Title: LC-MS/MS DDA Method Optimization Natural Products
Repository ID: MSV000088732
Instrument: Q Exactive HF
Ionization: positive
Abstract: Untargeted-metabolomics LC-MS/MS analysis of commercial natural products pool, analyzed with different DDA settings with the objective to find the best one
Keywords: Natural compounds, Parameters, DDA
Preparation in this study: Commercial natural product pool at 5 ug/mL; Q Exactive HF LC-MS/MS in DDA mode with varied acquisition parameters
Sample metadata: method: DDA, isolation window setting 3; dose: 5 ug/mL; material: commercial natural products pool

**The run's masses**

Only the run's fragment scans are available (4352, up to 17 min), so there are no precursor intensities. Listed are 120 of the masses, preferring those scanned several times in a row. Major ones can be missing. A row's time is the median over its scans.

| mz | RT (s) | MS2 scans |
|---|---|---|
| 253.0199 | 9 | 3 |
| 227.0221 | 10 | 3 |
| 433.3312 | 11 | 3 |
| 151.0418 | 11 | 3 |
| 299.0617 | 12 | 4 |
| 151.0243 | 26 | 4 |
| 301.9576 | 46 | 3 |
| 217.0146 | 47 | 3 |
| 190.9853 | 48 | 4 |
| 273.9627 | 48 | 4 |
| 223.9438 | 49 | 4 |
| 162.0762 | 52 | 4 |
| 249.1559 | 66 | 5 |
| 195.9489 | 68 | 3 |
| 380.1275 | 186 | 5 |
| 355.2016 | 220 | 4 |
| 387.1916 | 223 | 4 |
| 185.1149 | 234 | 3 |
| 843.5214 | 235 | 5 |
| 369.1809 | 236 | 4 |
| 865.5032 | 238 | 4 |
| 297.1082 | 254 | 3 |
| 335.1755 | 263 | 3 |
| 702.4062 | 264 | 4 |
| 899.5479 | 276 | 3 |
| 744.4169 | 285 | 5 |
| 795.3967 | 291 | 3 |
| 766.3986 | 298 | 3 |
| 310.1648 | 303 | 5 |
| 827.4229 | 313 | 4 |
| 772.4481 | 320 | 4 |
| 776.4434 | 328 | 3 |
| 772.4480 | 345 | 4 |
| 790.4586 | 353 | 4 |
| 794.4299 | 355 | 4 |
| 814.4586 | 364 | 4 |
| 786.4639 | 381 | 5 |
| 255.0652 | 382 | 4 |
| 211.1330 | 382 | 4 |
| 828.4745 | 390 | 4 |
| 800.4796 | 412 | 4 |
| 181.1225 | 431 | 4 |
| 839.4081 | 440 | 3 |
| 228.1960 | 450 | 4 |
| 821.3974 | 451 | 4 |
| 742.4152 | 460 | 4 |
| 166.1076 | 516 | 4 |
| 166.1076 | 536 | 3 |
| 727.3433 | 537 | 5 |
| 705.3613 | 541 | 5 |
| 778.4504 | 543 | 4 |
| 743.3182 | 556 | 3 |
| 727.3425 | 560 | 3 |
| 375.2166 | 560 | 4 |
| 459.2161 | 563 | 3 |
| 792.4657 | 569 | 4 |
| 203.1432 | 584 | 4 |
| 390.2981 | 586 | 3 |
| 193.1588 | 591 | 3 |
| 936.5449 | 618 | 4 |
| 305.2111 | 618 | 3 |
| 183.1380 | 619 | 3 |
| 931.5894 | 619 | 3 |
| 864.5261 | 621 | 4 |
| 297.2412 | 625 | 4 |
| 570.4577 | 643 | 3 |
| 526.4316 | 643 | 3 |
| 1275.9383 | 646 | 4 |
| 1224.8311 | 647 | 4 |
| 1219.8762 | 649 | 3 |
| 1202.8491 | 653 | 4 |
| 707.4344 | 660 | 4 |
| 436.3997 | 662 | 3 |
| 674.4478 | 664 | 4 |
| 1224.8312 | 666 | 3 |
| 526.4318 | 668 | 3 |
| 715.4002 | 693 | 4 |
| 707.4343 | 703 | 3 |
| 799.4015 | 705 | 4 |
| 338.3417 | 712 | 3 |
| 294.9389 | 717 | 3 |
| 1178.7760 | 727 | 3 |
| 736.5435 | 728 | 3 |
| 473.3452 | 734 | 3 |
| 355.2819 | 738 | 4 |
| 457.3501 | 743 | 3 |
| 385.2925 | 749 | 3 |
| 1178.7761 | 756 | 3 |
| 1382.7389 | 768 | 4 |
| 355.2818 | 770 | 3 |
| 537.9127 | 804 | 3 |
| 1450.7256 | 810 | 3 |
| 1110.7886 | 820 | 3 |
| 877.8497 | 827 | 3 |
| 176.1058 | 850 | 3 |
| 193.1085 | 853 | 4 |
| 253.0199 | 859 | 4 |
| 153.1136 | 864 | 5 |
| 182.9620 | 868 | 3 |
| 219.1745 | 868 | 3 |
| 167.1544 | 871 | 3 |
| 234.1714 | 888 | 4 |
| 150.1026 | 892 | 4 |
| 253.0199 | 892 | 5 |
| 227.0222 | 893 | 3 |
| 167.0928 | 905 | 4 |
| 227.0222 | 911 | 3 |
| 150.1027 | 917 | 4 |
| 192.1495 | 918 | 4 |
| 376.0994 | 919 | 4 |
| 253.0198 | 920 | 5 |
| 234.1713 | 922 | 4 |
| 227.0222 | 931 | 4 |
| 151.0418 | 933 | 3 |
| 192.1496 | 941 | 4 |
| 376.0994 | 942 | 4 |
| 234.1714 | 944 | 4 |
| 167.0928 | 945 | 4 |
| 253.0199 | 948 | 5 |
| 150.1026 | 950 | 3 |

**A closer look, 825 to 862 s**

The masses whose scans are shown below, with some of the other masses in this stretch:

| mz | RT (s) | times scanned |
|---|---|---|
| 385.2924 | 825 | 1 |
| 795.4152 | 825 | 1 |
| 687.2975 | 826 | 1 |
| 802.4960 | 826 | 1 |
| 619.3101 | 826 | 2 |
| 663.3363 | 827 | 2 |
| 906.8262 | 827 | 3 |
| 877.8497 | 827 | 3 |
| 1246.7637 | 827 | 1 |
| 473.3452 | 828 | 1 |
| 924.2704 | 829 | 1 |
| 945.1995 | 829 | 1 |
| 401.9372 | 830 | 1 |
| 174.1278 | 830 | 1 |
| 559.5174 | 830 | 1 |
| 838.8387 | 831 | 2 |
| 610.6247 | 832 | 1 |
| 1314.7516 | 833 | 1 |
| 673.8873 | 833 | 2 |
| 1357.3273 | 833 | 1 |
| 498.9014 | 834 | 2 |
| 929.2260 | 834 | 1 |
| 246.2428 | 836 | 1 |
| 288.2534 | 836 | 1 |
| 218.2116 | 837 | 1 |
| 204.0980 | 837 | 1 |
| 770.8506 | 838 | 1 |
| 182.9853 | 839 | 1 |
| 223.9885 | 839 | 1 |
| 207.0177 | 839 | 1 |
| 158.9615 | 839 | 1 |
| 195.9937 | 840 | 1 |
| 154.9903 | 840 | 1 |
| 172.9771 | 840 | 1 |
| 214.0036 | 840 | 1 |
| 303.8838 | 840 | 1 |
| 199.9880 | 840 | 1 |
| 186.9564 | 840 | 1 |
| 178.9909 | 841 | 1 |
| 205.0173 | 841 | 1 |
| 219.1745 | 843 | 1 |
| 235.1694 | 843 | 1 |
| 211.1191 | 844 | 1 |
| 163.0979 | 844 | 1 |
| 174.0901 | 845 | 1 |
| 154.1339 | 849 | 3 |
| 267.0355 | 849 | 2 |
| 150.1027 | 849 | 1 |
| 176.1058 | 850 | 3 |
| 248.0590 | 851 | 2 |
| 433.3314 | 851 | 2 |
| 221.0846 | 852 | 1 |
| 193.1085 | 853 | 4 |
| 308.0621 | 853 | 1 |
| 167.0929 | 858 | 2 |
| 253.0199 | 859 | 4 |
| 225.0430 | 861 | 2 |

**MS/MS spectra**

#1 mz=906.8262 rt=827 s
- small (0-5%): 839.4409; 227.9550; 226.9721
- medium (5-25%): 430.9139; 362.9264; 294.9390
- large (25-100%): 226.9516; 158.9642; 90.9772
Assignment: Likely salt cluster ion. A better scan would help confirm this.

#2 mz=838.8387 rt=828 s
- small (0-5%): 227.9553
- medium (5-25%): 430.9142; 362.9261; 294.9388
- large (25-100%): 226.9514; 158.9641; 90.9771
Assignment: Likely salt cluster ion. A better scan would help confirm this.

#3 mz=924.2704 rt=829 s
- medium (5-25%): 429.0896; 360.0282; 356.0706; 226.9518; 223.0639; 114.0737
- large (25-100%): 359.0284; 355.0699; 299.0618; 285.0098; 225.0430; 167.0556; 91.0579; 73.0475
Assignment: Likely siloxane background ion.

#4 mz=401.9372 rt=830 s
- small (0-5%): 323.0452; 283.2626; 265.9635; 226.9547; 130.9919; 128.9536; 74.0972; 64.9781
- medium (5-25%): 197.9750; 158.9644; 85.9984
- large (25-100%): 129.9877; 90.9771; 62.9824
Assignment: Likely inorganic or metal-containing ion.

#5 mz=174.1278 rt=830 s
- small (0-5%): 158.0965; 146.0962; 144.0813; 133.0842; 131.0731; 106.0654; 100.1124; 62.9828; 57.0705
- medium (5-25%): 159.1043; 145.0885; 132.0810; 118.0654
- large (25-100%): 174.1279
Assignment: Likely 2,2,4-Trimethyl-1,2-dihydroquinoline, CC1=CC(C)(C)Nc2ccccc21 or a close isomer (C12H15N, [M+H]+).
Assigned peaks:
  174.1279 precursor
  159.1043 C11H13N+•
  158.0965 C11H12N+ (CH4 lost)
  146.0962 C10H12N+ (C2H4 lost)
  145.0885 C10H11N+•
  144.0813 C10H10N+ (C2H6 lost)
  132.0810 C9H10N+ (C3H6 lost)
  118.0654 C8H8N+ (C4H8 lost)
  106.0654 C7H8N+ (C5H8 lost)
  57.0705 C4H9+
Chance of each structure for C12H15N [M+H]+:
  2,2,4-Trimethyl-1,2-dihydroquinoline, CC1=CC(C)(C)Nc2ccccc21 (47%)
  not listed (53%)

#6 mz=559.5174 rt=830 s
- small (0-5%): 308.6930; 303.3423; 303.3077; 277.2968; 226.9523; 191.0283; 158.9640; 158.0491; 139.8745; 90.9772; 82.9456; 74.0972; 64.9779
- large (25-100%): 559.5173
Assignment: Likely inorganic or metal-containing ion.

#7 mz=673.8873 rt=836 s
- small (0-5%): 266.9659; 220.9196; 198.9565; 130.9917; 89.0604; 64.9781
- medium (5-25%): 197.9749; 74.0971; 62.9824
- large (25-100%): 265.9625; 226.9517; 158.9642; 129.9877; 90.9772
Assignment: Likely inorganic or metal-containing ion.

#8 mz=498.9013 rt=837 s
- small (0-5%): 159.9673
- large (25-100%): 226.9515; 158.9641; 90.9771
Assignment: Likely salt cluster ion.

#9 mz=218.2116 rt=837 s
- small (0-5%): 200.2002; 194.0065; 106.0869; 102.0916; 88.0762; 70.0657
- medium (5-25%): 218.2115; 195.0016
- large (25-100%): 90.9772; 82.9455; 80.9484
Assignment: Composition C12H28NO2+; not identified further. A better scan would help confirm this. Much of the strong signal is not assigned to this ion.

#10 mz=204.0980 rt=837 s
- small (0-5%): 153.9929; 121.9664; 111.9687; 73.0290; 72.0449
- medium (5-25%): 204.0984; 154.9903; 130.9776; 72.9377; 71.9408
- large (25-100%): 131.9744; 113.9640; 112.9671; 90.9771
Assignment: Tentative composition C7H14N3O4+. A better scan would help confirm this. Much of the strong signal is not assigned to this ion.

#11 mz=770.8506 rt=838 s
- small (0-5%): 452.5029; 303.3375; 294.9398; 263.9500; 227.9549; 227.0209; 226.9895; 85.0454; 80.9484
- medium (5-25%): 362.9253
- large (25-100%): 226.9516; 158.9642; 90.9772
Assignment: Likely salt cluster ion. A better scan would help confirm this.

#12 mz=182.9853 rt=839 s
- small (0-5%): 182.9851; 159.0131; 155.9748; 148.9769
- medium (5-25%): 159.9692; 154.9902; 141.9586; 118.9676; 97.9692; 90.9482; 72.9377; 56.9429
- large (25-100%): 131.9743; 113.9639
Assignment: Likely inorganic or metal-containing ion.

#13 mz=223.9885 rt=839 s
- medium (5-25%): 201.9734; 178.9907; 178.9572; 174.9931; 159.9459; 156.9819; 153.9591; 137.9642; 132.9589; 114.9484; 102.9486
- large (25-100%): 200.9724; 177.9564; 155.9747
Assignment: Likely inorganic or metal-containing ion.

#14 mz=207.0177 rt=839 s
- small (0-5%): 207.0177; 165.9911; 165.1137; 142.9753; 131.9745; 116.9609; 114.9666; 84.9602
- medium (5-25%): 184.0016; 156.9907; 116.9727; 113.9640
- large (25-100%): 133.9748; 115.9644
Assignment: Likely inorganic or metal-containing ion.

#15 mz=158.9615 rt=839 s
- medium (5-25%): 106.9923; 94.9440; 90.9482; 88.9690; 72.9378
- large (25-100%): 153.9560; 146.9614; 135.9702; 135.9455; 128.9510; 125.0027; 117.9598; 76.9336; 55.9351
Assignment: Likely salt cluster ion.

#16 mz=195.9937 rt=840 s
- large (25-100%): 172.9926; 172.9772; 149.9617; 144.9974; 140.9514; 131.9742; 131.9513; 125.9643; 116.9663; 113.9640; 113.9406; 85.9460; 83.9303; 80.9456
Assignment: Likely inorganic or metal-containing ion.

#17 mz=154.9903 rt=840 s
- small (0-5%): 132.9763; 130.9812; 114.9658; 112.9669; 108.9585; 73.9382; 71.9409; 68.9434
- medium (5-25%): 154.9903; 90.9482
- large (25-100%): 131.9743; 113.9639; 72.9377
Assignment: Likely inorganic or metal-containing ion.

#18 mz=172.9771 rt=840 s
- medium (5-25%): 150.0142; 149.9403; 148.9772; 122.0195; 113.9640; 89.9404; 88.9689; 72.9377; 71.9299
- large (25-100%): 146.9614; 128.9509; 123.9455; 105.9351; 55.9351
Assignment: Likely inorganic or metal-containing ion.

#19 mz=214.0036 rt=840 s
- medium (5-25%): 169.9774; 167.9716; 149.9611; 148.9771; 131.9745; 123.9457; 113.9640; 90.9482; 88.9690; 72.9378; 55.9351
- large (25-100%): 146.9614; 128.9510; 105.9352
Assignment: Likely inorganic or metal-containing ion.

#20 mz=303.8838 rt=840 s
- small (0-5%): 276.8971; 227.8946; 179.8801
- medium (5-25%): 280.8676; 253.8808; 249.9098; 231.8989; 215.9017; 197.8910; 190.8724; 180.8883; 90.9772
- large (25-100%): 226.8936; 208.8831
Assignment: Likely inorganic or metal-containing ion.

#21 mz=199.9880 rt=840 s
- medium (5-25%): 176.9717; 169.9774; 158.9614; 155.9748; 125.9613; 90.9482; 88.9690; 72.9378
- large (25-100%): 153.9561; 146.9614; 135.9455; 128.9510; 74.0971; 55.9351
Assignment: Likely inorganic or metal-containing ion.

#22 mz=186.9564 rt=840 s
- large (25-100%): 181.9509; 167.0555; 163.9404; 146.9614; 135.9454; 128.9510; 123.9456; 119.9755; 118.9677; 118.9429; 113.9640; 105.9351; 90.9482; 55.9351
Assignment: Likely inorganic or metal-containing ion.

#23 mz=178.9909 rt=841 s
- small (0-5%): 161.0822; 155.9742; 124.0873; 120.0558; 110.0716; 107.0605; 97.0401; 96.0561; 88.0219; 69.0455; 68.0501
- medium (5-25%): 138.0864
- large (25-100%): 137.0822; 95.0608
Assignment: Likely inorganic or metal-containing ion. A better scan would help confirm this.

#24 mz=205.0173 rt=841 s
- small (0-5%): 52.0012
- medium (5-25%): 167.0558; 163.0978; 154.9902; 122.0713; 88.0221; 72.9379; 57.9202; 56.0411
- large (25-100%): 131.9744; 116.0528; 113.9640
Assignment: Likely inorganic or metal-containing ion.

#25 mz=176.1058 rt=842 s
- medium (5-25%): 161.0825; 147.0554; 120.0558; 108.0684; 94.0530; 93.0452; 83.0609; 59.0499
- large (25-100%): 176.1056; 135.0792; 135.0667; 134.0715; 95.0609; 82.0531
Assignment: Low-mass fragments fit 161.0825 C8H9N4+, 135.0667 C6H7N4+, 134.0715 C7H8N3+, 120.0558 C6H6N3+.

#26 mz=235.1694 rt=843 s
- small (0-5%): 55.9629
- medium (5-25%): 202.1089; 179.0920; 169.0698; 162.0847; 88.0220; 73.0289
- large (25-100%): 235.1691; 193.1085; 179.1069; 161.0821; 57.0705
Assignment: Tentative composition C15H23O2+.

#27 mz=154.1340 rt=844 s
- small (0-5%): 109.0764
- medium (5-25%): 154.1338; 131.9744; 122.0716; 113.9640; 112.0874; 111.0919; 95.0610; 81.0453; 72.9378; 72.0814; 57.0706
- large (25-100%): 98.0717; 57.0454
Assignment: Likely formula C8H15N3 ([M+H]+, ion C8H16N3+).
Assigned peaks:
  154.1338 precursor
  112.0874 C5H10N3+ (C3H6 lost)
  111.0919 C6H11N2+ (C2H5N lost)
  109.0764 C6H9N2+ (C2H7N lost)
  98.0717 C4H8N3+ (C4H8 lost)
  95.0610 C5H7N2+ (C3H9N lost)
  81.0453 C4H5N2+ (C4H11N lost)
  72.0814 C4H10N+ (C4H6N2 lost)
  57.0706 C4H9+ (C4H7N3 lost)
  57.0454 C2H5N2+ (C6H11N lost)

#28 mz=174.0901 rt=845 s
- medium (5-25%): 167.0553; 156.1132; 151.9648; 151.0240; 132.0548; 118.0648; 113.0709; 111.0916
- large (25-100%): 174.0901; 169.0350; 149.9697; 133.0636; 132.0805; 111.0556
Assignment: Neutral losses: C2H2O to 132.0805. Low-mass fragments fit 132.0805 C9H10N+, 111.0916 C6H11N2+.

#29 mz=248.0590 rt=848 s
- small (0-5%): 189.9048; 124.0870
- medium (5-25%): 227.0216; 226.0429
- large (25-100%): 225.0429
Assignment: Likely siloxane background ion.

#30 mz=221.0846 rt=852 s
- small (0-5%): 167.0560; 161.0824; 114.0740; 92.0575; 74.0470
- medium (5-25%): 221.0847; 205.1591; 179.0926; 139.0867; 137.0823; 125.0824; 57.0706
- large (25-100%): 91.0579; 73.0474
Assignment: Likely metal adduct ion.

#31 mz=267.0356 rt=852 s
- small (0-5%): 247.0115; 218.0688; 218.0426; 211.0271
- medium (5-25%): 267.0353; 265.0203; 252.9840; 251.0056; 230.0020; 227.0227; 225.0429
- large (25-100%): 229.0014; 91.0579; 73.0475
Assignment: Likely metal adduct ion. A better scan would help confirm this.

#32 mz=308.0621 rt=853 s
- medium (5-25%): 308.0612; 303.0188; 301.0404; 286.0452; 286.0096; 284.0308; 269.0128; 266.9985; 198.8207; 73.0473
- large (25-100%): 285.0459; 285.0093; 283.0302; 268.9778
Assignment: Likely metal adduct ion.

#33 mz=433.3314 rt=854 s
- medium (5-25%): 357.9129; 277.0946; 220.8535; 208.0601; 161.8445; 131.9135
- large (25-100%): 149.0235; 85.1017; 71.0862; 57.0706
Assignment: Likely formula C27H44O4 ([M+H]+, ion C27H45O4+).
Assigned peaks:
  149.0235 C8H5O3+
  85.1017 C6H13+
  71.0862 C5H11+
  57.0706 C4H9+
Chance of each structure for C27H44O4 [M+H]+:
  CC(C)CCCCCCCOC(=O)c1ccccc1C(=O)OCCCCCCC(C)C (14%)
  2-O-decyl 1-O-nonyl benzene-1,2-dicarboxylate, CCCCCCCCCCOC(=O)c1ccccc1C(=O)OCCCCCCCCC (9%)
  not listed (77%)

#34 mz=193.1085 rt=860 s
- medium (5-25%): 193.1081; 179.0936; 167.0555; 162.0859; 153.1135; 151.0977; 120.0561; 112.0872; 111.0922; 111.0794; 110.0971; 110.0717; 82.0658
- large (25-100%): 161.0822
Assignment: Likely formula C9H12N4O ([M+H]+, ion C9H13N4O+).
Assigned peaks:
  193.1081 precursor
  179.0936 C8H11N4O+ (CH2 lost)
  161.0822 C8H9N4+ (CH4O lost)
  151.0977 C7H11N4+ (C2H2O lost)
  120.0561 C6H6N3+ (C3H7NO lost)
  112.0872 C5H10N3+ (C4H3NO lost)
  111.0922 C6H11N2+ (C3H2N2O lost)
  110.0971 C7H12N+ (C2HN3O lost)
  110.0717 C5H8N3+ (C4H5NO lost)
  82.0658 C5H8N+

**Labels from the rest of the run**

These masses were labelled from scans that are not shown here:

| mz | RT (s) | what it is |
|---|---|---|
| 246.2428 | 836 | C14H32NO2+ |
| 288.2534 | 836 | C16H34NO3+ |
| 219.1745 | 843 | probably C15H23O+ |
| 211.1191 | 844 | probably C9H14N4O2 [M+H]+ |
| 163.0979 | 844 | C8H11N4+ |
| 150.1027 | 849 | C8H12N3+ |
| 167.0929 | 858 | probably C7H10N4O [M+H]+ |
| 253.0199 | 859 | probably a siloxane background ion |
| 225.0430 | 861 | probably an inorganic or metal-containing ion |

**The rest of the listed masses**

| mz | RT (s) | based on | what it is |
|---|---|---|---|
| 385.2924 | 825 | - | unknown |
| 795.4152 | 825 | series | probably a PEG-type polymer or detergent, one of a series with steps of C2H4O |
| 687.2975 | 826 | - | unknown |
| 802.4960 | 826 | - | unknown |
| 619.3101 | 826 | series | probably a PEG-type polymer or detergent, one of a series with steps of C2H4O |
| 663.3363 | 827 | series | probably a PEG-type polymer or detergent, one of a series with steps of C2H4O |
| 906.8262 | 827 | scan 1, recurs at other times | probably a salt cluster ion (perhaps background, or a peak's tail) |
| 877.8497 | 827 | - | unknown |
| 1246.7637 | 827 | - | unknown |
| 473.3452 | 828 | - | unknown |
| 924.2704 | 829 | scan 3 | probably a siloxane background ion |
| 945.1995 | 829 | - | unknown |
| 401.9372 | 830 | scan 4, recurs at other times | probably an inorganic or metal-containing ion (perhaps background, or a peak's tail) |
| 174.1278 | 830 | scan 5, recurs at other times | likely 2,2,4-Trimethyl-1,2-dihydroquinoline or an isomer, C12H15N [M+H]+, usually a lab contaminant (perhaps background, or a peak's tail) |
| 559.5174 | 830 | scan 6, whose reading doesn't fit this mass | unknown |
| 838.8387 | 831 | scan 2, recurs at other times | probably a salt cluster ion (perhaps background, or a peak's tail) |
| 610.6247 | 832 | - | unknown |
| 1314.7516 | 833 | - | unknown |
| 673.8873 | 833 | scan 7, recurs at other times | probably an inorganic or metal-containing ion (perhaps background, or a peak's tail) |
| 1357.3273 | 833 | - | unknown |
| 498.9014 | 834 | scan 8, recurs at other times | probably a salt cluster ion (perhaps background, or a peak's tail) |
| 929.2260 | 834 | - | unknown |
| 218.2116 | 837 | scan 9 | probably C12H28NO2+ (the spectrum may be mixed) |
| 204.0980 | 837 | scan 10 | tentatively C7H14N3O4+ (the spectrum may be mixed) |
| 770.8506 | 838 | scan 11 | probably a salt cluster ion |
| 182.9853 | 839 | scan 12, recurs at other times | probably an inorganic or metal-containing ion (perhaps background, or a peak's tail) |
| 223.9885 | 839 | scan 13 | probably an inorganic or metal-containing ion |
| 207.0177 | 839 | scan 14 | probably an inorganic or metal-containing ion |
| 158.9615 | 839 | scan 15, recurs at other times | probably a salt cluster ion (perhaps background, or a peak's tail) |
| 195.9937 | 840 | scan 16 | probably an inorganic or metal-containing ion |
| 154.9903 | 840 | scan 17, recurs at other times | probably an inorganic or metal-containing ion (perhaps background, or a peak's tail) |
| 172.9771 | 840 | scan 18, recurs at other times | probably an inorganic or metal-containing ion (perhaps background, or a peak's tail) |
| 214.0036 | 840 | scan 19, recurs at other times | probably an inorganic or metal-containing ion (perhaps background, or a peak's tail) |
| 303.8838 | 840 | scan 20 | probably an inorganic or metal-containing ion |
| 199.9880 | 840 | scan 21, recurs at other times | probably an inorganic or metal-containing ion (perhaps background, or a peak's tail) |
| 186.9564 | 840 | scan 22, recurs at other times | probably an inorganic or metal-containing ion (perhaps background, or a peak's tail) |
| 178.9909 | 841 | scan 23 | probably an inorganic or metal-containing ion |
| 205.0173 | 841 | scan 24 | probably an inorganic or metal-containing ion |
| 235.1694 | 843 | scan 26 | tentatively C15H23O2+ |
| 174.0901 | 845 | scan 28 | unknown |
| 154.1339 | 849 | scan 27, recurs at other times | probably C8H15N3 [M+H]+ (perhaps background, or a peak's tail) |
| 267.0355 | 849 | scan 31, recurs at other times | probably a metal adduct ion (perhaps background, or a peak's tail) |
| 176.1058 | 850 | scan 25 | unknown |
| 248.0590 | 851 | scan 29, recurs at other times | probably a siloxane background ion (perhaps background, or a peak's tail) |
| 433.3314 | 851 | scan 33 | probably C27H44O4 [M+H]+ |
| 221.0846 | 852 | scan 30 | probably a metal adduct ion |
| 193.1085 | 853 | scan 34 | probably C9H12N4O [M+H]+ |
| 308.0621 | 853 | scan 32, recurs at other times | probably a metal adduct ion (perhaps background, or a peak's tail) |